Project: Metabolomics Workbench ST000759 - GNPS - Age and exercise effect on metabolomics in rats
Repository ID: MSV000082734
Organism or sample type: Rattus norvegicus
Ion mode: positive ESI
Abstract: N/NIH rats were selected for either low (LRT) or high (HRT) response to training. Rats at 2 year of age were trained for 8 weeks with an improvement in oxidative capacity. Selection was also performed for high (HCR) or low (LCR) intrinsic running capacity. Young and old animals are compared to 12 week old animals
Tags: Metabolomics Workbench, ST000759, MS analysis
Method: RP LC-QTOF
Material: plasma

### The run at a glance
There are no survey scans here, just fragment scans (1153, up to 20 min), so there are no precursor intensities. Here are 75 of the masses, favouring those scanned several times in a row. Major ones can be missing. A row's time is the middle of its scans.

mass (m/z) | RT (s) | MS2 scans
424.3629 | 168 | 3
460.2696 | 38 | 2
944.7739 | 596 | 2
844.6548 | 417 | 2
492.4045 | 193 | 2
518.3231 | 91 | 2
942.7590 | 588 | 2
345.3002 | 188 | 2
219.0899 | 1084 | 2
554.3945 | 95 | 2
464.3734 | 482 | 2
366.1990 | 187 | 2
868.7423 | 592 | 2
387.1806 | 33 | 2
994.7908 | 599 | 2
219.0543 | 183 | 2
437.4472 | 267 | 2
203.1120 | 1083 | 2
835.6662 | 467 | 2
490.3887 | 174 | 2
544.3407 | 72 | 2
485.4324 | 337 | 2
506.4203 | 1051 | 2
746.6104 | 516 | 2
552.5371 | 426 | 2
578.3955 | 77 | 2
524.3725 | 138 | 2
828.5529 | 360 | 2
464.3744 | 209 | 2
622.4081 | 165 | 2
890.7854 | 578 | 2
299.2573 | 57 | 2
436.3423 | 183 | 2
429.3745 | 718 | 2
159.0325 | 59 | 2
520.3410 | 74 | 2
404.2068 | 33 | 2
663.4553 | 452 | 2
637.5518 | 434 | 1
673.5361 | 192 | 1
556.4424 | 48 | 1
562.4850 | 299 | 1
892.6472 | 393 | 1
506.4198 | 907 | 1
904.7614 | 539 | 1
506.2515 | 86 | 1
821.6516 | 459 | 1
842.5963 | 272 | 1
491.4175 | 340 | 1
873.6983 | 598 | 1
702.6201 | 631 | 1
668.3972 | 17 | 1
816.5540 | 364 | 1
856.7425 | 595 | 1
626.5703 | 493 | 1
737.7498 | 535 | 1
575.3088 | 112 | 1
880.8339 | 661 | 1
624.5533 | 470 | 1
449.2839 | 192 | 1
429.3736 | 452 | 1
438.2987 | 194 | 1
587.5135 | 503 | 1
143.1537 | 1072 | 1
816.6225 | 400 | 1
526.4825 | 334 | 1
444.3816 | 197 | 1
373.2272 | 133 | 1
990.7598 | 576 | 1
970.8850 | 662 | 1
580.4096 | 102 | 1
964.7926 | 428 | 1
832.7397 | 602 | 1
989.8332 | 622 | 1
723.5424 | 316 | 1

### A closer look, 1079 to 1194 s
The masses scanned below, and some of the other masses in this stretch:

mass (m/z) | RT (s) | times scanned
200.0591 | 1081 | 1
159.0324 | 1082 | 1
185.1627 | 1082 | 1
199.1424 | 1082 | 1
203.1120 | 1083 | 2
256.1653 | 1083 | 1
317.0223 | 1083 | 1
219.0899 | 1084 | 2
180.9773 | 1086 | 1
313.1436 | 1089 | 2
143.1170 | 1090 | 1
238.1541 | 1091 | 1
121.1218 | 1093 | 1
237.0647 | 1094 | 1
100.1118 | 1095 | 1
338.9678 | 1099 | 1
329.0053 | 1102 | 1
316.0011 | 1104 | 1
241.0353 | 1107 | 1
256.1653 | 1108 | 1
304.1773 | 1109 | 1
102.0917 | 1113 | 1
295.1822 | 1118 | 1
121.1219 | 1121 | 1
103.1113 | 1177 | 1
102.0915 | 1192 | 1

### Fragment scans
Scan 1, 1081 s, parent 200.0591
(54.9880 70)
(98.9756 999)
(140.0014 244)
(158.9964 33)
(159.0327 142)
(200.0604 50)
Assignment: Reads as calcium adduct ion (CaC7H14NO3+). Estimated probability 0.58.

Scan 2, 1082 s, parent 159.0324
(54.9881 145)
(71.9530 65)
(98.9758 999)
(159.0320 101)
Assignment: Reads as inorganic or metal-containing ion. Estimated probability 0.80.

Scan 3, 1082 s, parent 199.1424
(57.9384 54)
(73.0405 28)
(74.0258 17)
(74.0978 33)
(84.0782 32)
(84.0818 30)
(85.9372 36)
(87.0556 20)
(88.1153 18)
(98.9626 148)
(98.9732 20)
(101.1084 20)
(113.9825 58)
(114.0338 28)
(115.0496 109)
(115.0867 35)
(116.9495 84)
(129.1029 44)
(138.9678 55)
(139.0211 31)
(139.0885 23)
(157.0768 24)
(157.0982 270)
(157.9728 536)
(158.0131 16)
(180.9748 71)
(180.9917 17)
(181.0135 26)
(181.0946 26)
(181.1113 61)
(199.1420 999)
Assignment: Fragments with one fitting formula: 115.0867 C5H11N2O+, 115.0496 C4H7N2O2+. No confident formula. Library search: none.

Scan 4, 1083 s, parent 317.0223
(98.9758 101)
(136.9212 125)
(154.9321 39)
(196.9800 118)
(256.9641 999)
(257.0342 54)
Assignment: Reads as inorganic or metal-containing ion. Estimated probability 0.80.

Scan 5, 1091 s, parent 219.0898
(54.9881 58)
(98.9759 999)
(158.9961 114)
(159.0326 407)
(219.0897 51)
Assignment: Reads as metal adduct ion. Estimated probability 0.71.

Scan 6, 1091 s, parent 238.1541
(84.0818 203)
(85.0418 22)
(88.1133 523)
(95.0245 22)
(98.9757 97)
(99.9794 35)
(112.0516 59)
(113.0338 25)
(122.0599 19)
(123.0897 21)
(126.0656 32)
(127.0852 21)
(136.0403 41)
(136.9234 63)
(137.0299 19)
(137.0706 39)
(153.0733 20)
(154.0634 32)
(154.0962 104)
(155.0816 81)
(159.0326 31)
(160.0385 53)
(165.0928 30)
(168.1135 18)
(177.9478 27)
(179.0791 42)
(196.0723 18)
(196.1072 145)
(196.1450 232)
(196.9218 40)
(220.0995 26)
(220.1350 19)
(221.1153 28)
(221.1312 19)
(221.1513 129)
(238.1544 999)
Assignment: Precursor loses C3H6 to 196.1072. Candidate ion formulas, none certain: C12H20N3O2+ 0.73. Assuming C12H20N3O2+: peaks explained: 196.1450 C10H18N3O+, 196.1072 C9H14N3O2+, 155.0816 C7H11N2O2+, 154.0962 C7H12N3O+, 137.0706 C7H9N2O+, 136.0403 C7H6NO2+, 127.0852 C6H11N2O+, 126.0656 C5H8N3O+, 113.0338 C4H5N2O2+, 95.0245 C4H3N2O+, 88.1133 C5H14N+, 84.0818 C5H10N+. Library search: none.

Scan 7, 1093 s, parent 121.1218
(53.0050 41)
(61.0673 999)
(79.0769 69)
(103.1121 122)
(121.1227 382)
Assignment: Best ion formula, uncertain: C6H17O2+. Much of the strong signal is not assigned to this ion.

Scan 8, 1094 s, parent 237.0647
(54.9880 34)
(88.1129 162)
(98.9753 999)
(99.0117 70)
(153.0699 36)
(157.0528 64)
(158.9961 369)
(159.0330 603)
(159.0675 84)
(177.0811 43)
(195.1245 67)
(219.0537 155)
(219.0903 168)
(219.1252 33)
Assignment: Reads as metal adduct ion. Estimated probability 0.56.

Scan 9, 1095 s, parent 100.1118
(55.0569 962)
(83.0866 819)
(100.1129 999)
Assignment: Composition C6H14N+; not identified further. A better scan would help confirm this.

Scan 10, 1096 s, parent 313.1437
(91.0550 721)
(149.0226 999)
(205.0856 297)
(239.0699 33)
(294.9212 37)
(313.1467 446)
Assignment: Likely Benzyl butyl phthalate, CCCCOC(=O)c1ccccc1C(=O)OCc1ccccc1 or a close isomer (C19H20O4, [M+H]+). Estimated probability 0.81.
Candidates for C19H20O4 [M+H]+, with the chance of each:
Benzyl butyl phthalate, CCCCOC(=O)c1ccccc1C(=O)OCc1ccccc1, p=0.45
something else, p=0.55
Fragment ions:
313.1467 C19H21O4+ precursor
205.0856 C12H13O3+ (C7H8O lost)
149.0226 C8H5O3+ (C11H16O lost)
91.0550 C7H7+

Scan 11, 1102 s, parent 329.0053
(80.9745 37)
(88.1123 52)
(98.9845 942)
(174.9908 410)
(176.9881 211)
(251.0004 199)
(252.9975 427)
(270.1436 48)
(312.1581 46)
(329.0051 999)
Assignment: Best ion formula, uncertain: C9H19Cl3O4P+. The selected precursor is its M+2 isotope peak.

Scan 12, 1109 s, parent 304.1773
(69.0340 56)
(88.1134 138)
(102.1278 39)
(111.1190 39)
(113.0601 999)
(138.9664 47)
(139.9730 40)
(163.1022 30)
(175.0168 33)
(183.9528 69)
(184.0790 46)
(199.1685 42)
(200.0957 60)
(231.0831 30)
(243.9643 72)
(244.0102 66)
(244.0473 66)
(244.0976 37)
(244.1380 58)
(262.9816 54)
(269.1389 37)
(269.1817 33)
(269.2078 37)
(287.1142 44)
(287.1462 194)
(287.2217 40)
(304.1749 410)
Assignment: Tentatively C=C(C)C(=O)OCCOCCOCCOC(=O)C(=C)C (C14H22O6, [M+NH4]+). A better scan would help confirm this. Estimated probability 0.58.
Candidates for C14H22O6 [M+NH4]+, with the chance of each:
C=C(C)C(=O)OCCOCCOCCOC(=O)C(=C)C, p=0.58
something else, p=0.42
Fragment ions:
304.1749 C14H26NO6+ precursor
199.1685 C12H23O2+ (C2H3NO4 lost)
113.0601 C6H9O2+ (C8H17NO4 lost)
69.0340 C4H5O+

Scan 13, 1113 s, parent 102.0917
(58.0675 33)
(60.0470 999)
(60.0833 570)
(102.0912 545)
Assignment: Best ion formula, uncertain: C5H12NO+.

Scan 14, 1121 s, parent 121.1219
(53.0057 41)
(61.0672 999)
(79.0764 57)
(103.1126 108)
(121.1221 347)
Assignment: Best ion formula, uncertain: C6H17O2+. Much of the strong signal is not assigned to this ion.

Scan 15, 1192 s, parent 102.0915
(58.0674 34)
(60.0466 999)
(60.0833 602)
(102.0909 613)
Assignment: Best ion formula, uncertain: C5H12NO+.

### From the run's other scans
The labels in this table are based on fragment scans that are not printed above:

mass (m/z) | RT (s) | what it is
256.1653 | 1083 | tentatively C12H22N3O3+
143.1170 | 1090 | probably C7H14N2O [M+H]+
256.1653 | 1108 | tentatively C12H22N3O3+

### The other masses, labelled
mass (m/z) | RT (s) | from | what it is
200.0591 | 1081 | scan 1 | probably a calcium adduct ion
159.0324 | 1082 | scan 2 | probably an inorganic or metal-containing ion
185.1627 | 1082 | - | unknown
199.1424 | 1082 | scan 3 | unknown
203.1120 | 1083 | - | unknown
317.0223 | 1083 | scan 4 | probably an inorganic or metal-containing ion
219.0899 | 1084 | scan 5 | probably a metal adduct ion
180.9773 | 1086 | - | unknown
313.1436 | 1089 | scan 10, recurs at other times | likely Benzyl butyl phthalate or an isomer, C19H20O4 [M+H]+, usually a lab contaminant (perhaps background, or a peak's tail)
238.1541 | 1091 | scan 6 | unknown
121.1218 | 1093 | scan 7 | tentatively C6H17O2+ (the spectrum may be mixed)
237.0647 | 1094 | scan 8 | probably a metal adduct ion
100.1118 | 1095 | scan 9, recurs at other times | probably C6H14N+ (perhaps background, or a peak's tail)
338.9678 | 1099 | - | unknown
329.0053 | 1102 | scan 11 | perhaps an isotope peak of C9H19Cl3O4P+
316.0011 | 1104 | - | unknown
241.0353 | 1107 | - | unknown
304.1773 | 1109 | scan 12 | tentatively C=C(C)C(=O)OCCOCCOCCOC(=O)C(=C)C, C14H22O6 [M+NH4]+, usually a lab contaminant
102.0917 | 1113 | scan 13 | tentatively C5H12NO+
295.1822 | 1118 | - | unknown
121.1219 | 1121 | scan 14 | tentatively C6H17O2+ (the spectrum may be mixed)
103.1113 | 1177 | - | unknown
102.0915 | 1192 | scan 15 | tentatively C5H12NO+